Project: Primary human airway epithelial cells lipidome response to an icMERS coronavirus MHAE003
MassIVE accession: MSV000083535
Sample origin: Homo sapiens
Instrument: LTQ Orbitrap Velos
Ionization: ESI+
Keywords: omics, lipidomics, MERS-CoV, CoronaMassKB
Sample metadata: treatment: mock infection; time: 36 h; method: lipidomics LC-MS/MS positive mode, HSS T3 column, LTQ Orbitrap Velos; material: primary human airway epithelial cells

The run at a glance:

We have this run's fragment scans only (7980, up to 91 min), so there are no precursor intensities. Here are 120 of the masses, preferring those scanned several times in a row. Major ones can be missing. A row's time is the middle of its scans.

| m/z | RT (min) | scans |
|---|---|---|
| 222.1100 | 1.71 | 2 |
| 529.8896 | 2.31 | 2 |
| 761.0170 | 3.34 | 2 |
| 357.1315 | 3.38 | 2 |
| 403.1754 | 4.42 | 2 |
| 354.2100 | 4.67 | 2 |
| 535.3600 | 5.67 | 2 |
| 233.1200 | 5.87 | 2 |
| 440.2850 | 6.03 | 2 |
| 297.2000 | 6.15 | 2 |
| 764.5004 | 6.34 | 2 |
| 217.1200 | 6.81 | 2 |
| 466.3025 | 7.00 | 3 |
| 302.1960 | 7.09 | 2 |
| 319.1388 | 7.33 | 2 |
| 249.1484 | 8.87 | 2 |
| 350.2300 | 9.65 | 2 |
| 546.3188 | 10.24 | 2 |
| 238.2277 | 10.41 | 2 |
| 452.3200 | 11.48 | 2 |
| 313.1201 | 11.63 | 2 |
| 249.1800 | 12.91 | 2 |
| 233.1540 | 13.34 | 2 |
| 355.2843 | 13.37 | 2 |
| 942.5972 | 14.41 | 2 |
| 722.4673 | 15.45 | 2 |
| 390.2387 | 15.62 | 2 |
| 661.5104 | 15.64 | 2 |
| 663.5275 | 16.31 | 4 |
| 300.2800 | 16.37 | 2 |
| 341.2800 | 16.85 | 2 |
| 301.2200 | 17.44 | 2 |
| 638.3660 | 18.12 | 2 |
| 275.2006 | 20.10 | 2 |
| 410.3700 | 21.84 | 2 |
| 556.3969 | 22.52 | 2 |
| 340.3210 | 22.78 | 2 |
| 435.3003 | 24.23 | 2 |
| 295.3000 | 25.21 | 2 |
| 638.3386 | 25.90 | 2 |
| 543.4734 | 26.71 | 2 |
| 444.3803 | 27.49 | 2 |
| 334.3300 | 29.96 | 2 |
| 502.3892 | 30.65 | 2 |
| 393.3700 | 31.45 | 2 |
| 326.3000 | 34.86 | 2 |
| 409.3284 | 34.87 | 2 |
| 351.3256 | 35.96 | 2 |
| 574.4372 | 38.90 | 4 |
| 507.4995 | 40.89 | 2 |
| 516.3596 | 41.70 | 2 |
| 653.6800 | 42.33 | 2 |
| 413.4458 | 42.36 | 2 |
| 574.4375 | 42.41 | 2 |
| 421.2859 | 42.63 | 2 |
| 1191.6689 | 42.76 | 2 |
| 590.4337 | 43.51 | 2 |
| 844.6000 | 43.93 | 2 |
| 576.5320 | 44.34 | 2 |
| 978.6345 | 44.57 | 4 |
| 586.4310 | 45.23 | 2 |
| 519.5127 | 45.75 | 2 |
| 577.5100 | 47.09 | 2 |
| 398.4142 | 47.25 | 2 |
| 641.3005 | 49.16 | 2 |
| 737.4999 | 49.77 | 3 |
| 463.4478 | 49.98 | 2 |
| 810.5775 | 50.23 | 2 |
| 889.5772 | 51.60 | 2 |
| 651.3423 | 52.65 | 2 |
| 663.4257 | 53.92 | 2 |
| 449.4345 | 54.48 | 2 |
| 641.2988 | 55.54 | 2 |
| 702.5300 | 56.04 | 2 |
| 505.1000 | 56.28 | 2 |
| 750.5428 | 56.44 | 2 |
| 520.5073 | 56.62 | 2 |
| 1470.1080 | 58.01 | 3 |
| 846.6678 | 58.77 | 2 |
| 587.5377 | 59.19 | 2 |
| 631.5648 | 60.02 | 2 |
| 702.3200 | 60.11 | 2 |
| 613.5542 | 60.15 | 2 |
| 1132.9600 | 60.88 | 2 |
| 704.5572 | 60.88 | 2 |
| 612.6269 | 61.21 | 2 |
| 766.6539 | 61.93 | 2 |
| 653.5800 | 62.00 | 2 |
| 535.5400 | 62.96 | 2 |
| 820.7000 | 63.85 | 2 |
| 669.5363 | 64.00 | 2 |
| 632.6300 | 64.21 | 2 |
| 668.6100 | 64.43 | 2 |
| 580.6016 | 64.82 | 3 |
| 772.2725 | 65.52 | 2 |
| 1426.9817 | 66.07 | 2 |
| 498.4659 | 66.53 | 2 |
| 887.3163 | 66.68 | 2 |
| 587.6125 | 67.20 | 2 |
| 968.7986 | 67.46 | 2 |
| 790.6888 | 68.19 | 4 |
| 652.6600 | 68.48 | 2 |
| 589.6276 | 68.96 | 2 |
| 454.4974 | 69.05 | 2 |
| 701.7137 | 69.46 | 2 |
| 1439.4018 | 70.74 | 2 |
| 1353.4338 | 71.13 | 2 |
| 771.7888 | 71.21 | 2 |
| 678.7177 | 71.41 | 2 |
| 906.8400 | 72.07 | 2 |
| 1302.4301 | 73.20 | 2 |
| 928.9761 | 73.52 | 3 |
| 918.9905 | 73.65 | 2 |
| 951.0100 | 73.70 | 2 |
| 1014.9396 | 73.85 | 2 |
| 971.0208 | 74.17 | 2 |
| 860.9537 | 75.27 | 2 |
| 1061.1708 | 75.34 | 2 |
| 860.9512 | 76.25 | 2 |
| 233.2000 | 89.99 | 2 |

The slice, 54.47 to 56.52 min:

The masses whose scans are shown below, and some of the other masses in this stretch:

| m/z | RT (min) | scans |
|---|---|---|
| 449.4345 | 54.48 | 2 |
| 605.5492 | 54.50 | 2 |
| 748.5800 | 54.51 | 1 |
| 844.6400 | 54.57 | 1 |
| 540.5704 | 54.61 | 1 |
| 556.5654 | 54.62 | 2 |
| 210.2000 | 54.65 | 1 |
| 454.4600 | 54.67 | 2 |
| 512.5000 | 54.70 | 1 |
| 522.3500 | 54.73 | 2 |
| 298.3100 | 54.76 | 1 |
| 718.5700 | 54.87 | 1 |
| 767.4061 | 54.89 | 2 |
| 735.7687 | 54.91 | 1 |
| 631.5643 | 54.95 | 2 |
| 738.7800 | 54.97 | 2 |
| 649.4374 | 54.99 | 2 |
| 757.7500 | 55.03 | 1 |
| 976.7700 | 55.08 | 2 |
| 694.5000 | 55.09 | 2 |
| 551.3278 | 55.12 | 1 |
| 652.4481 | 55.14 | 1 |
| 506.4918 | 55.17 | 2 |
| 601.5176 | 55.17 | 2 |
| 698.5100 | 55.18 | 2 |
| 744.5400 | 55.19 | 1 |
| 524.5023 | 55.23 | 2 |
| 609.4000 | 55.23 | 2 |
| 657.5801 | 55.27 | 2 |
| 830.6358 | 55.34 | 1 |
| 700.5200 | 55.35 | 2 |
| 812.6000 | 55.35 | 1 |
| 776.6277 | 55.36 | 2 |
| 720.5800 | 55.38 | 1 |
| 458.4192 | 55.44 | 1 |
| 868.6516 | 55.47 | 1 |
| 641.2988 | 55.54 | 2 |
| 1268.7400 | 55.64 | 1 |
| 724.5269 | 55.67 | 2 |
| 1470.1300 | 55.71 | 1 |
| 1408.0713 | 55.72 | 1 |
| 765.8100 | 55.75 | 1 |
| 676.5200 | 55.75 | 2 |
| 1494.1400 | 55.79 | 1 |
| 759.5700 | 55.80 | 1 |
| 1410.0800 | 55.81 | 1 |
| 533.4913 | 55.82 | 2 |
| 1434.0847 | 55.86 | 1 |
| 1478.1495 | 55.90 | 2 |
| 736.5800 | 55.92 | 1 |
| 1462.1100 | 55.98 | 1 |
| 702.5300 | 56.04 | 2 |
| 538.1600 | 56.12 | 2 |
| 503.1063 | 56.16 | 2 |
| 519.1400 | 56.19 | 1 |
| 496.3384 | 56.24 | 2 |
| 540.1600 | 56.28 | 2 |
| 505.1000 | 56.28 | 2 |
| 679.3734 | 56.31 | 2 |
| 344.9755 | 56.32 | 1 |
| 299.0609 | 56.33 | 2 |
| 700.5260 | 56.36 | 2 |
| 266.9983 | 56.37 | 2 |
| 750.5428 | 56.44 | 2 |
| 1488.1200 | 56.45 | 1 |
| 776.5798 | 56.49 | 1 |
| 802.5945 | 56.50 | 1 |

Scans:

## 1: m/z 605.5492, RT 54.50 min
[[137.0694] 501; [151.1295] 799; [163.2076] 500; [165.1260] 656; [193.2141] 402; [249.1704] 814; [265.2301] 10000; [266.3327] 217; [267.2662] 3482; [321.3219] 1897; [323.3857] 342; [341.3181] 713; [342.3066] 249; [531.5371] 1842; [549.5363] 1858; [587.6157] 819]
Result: Ion formula C39H73O4+; adduct and structure open. This scan alone may not settle the call.

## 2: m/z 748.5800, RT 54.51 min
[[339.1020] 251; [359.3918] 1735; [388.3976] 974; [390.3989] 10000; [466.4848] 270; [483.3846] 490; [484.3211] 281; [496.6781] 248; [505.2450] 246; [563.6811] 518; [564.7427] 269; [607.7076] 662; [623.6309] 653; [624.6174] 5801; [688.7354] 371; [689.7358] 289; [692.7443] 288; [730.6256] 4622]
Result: Ion formula probably C41H83NO8P+. This scan alone may not settle the call. Much of the strong signal is not assigned to this ion.

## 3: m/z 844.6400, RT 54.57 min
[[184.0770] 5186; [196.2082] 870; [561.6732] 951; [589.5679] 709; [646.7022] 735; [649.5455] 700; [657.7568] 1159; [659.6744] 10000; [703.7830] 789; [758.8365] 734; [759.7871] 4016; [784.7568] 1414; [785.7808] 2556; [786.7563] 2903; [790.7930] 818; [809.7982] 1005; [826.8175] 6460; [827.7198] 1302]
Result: Ion formula probably C47H91NO9P+. Much of the strong signal is not assigned to this ion.

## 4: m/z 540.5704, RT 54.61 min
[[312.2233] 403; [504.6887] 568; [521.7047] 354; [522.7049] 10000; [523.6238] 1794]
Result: Ion formula C35H74NO2+; adduct and structure open. This scan alone may not settle the call.

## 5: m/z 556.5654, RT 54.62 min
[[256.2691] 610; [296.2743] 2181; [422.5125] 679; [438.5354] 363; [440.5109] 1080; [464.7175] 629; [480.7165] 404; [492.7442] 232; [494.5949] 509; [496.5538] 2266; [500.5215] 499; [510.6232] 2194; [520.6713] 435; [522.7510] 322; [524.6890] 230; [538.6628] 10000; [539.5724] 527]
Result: Ion formula probably C35H74NO3+. This scan alone may not settle the call. Much of the strong signal is not assigned to this ion.

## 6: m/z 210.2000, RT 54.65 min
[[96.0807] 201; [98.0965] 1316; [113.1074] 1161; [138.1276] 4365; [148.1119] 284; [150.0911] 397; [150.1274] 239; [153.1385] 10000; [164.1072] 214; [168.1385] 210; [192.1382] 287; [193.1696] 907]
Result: No formula scored well. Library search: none.

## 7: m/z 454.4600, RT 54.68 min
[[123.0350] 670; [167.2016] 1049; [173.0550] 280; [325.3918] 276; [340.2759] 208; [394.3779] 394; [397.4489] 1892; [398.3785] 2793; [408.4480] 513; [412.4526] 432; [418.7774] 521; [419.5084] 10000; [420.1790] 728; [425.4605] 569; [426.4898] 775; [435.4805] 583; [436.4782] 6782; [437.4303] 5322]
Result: Ion formula C29H60NO2+; adduct and structure open. This scan alone may not settle the call. Much of the strong signal is not assigned to this ion.

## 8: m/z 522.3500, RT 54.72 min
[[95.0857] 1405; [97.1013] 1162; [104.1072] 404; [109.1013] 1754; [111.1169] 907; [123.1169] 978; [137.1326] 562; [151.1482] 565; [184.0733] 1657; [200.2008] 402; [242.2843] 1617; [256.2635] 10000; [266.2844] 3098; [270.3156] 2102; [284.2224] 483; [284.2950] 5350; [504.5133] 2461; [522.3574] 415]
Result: Fragments with one fitting formula: 151.1482 C11H19+, 137.1326 C10H17+, 123.1169 C9H15+, 111.1169 C8H15+, 109.1013 C8H13+, 97.1013 C7H13+, 95.0857 C7H11+. No formula scored well. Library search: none.

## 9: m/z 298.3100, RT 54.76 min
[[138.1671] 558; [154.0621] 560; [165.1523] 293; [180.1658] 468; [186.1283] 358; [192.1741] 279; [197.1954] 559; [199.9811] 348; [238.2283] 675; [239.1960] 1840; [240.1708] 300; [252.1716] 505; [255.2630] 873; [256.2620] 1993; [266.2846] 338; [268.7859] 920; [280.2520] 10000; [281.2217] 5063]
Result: C19H40NO+; most likely C19H39NO as [M+H]+. No structure assigned. Much of the strong signal is not assigned to this ion.

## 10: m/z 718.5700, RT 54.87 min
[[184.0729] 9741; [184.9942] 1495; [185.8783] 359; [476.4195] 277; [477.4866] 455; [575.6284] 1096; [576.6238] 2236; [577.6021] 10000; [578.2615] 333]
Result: Lipid: PC O-32:1 (C40H80NO7P, [M+H]+).
Fragment ions:
m/z 184.0729 C5H15NO4P+

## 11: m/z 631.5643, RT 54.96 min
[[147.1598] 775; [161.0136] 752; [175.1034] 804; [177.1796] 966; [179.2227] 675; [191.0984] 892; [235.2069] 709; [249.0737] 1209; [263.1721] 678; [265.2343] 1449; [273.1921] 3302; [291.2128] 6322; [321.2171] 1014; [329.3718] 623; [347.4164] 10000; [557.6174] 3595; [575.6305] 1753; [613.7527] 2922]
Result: Ion formula C41H75O4+; adduct and structure open. This scan alone may not settle the call.

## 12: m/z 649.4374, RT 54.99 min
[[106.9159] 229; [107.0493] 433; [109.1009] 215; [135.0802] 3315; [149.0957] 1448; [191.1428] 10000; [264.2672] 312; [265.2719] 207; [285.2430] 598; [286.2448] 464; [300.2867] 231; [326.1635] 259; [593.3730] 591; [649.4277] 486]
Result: Ion formula probably C41H62O4P+. Class: Benzene and substituted derivatives.
Fragment ions:
m/z 593.3730 C37H54O4P+ (loss of C4H8)
m/z 191.1428 C13H19O+
m/z 149.0957 C10H13O+
m/z 135.0802 C9H11O+
m/z 107.0493 C7H7O+

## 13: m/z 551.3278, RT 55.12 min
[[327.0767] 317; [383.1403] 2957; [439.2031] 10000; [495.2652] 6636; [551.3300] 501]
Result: Tentatively bis(2,4-ditert-butylphenyl) phenyl phosphate, CC(C)(C)c1ccc(OP(=O)(Oc2ccccc2)Oc2ccc(C(C)(C)C)cc2C(C)(C)C)c(C(C)(C)C)c1 or a related isomer (C34H47O4P, [M+H]+).
Possible structures for C34H47O4P [M+H]+ (probability):
bis(2,4-ditert-butylphenyl) phenyl phosphate, CC(C)(C)c1ccc(OP(=O)(Oc2ccccc2)Oc2ccc(C(C)(C)C)cc2C(C)(C)C)c(C(C)(C)C)c1, p=0.34
none of these, p=0.66
Fragment ions:
m/z 551.3300 precursor
m/z 495.2652 C30H40O4P+ (loss of C4H8)
m/z 439.2031 C26H32O4P+
m/z 383.1403 C22H24O4P+

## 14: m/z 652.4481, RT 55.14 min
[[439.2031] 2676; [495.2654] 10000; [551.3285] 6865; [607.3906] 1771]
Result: Losses from the precursor: C2H7N to 607.3906. Tentative formulas, best first: C40H63NO4P+ 0.12. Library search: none.

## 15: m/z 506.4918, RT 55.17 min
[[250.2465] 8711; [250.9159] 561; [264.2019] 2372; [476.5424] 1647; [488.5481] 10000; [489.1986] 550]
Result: Ion formula probably C33H64NO2+. Much of the strong signal is not assigned to this ion.

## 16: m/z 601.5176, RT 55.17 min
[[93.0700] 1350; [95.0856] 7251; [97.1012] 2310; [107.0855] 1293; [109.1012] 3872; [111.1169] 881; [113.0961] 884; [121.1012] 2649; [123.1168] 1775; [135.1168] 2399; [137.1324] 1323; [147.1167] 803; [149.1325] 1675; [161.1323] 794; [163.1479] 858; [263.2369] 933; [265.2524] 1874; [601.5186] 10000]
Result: C39H69O4+; most likely C39H70O5 as [M+H-H2O]+. No structure assigned.
Fragment ions:
m/z 601.5186 precursor
m/z 265.2524 C18H33O+
m/z 263.2369 C18H31O+
m/z 163.1479 C12H19+
m/z 161.1323 C12H17+
m/z 149.1325 C11H17+
m/z 147.1167 C11H15+
m/z 137.1324 C10H17+
m/z 135.1168 C10H15+
m/z 123.1168 C9H15+
m/z 121.1012 C9H13+
m/z 113.0961 C7H13O+
m/z 111.1169 C8H15+
m/z 109.1012 C8H13+
m/z 107.0855 C8H11+
m/z 97.1012 C7H13+
m/z 95.0856 C7H11+
m/z 93.0700 C7H9+

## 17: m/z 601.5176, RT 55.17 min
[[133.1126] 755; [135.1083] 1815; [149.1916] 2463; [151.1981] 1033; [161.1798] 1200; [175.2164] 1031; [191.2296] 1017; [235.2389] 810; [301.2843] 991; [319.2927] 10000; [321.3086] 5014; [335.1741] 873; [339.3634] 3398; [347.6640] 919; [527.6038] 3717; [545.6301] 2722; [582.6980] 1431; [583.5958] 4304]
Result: Ion formula probably C39H69O4+.

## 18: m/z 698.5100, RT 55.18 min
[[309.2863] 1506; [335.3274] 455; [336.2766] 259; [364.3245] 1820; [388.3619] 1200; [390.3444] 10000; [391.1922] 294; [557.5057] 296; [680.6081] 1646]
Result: Ion formula C39H73NO7P+; adduct and structure open. This scan alone may not settle the call.

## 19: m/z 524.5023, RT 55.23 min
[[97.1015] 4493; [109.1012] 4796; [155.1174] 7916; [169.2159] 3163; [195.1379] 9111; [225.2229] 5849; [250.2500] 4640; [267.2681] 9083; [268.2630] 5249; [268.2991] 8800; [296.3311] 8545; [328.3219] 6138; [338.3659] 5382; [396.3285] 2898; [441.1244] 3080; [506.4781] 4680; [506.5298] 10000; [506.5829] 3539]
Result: Ion formula probably C33H66NO3+.

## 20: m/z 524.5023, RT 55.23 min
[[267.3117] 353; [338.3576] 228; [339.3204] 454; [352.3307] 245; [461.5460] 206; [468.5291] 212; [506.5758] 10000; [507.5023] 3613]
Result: Ion formula probably C33H66NO3+. This scan alone may not settle the call.

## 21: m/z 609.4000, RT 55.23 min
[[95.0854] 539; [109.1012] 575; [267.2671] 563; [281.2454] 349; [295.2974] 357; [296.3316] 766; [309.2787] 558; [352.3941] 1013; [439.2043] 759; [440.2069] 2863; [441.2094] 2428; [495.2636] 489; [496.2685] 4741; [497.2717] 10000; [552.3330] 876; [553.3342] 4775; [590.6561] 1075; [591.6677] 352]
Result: Fragments with one fitting formula: 109.1012 C8H13+, 95.0854 C7H11+. No formula scored well. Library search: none.

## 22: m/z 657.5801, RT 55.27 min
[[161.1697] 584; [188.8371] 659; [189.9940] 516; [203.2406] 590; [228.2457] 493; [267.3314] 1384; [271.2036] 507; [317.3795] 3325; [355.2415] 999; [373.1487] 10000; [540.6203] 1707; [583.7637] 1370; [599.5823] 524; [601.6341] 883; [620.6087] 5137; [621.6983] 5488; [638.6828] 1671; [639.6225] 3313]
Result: Ion formula C43H77O4+; adduct and structure open. This scan alone may not settle the call. Much of the strong signal is not assigned to this ion.

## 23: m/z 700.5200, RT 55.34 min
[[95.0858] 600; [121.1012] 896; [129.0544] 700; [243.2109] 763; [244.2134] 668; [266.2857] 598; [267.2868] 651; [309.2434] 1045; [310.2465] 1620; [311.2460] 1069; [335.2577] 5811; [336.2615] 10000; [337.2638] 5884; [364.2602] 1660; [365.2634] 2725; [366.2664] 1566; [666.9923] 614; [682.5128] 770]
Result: Fragments with one fitting formula: 121.1012 C9H13+, 95.0858 C7H11+. No formula scored well. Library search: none.

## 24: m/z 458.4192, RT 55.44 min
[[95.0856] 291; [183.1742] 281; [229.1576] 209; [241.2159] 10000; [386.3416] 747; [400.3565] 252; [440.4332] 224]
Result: C27H56NO4+; most likely C27H52O4 as [M+NH4]+. No structure assigned.
Fragment ions:
m/z 241.2159 C15H29O2+

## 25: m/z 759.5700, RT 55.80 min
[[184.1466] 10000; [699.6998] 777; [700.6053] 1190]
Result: Ion formula probably C42H81NO8P+. The selected precursor is its M+1 isotope peak.

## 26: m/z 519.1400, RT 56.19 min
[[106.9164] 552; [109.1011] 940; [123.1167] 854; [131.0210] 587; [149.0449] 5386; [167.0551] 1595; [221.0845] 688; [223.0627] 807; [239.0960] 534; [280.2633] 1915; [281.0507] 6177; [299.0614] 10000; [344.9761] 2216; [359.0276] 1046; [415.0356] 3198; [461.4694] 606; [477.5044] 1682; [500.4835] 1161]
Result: Fragments with one fitting formula: 123.1167 C9H15+, 109.1011 C8H13+. No formula scored well. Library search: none.

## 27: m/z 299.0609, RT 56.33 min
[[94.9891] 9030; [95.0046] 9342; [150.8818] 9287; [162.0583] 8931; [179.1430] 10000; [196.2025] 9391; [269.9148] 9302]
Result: Ion formula probably C12H16N2O3PS+.

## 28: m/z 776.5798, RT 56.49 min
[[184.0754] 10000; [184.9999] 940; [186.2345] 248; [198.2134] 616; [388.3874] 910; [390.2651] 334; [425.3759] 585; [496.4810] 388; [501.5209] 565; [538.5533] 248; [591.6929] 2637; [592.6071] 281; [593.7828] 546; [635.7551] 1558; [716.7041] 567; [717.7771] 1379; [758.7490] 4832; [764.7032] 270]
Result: C42H83NO9P+; most likely C42H82NO9P as [M+H]+. No structure assigned. Much of the strong signal is not assigned to this ion.

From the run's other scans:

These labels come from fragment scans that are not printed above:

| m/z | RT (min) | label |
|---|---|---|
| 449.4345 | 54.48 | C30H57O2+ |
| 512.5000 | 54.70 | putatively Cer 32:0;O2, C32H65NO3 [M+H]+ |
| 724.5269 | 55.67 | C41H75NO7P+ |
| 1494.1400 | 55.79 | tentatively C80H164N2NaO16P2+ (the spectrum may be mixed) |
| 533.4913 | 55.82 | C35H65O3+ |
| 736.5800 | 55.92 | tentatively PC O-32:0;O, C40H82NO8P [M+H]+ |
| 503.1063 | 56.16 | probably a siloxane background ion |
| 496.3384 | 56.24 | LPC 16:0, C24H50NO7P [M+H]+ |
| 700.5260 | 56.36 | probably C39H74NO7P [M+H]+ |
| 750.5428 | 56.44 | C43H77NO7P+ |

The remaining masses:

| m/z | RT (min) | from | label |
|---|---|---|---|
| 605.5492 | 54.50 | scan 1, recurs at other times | probably C39H73O4+ (perhaps background, or a peak's tail) |
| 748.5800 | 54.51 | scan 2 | tentatively C41H83NO8P+ (the spectrum may be mixed) |
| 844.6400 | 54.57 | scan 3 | tentatively C47H91NO9P+ (the spectrum may be mixed) |
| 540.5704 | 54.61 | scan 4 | probably C35H74NO2+ |
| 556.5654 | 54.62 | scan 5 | tentatively C35H74NO3+ (the spectrum may be mixed) |
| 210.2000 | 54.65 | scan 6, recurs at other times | no label (perhaps background, or a peak's tail) |
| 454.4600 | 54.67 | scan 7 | probably C29H60NO2+ (the spectrum may be mixed) |
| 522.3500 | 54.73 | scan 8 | no label |
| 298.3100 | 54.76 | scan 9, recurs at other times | probably C19H39NO [M+H]+ (the spectrum may be mixed) (perhaps background, or a peak's tail) |
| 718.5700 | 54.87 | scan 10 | PC O-32:1, C40H80NO7P [M+H]+ |
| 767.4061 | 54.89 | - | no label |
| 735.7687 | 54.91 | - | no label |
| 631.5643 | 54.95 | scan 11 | probably C41H75O4+ |
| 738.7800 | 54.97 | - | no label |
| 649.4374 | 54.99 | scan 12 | tentatively C41H62O4P+ |
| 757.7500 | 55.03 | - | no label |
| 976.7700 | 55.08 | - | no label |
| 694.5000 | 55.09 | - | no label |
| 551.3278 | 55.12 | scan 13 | tentatively bis(2,4-ditert-butylphenyl) phenyl phosphate or an isomer, C34H47O4P [M+H]+, usually a lab contaminant |
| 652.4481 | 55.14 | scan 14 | no label |
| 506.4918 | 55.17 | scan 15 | tentatively C33H64NO2+ (the spectrum may be mixed) |
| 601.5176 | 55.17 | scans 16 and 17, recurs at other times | probably C39H70O5 [M+H-H2O]+ (perhaps background, or a peak's tail) |
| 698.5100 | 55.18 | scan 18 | probably C39H73NO7P+ |
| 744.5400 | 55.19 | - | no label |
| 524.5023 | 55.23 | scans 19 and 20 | tentatively C33H66NO3+ |
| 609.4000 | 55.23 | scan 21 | no label |
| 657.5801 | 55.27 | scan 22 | probably C43H77O4+ (the spectrum may be mixed) |
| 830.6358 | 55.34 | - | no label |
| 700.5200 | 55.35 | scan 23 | no label |
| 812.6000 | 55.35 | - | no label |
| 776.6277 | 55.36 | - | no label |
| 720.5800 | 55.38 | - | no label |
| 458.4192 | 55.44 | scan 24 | probably C27H52O4 [M+NH4]+ |
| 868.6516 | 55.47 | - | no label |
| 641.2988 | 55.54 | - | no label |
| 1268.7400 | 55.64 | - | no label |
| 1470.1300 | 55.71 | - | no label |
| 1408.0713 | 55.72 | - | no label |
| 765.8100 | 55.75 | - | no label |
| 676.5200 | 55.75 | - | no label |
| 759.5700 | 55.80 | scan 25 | perhaps an isotope peak of C42H81NO8P+ |
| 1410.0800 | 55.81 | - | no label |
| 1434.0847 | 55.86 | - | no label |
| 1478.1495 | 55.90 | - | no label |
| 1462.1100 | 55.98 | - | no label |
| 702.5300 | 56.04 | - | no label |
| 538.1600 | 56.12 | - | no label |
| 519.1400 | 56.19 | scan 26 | no label |
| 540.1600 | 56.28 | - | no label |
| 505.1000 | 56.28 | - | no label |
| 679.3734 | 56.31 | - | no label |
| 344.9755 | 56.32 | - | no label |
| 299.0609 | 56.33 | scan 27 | tentatively C12H16N2O3PS+ |
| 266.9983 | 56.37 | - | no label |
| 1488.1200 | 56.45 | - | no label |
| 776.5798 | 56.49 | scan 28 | probably C42H82NO9P [M+H]+ (the spectrum may be mixed) |
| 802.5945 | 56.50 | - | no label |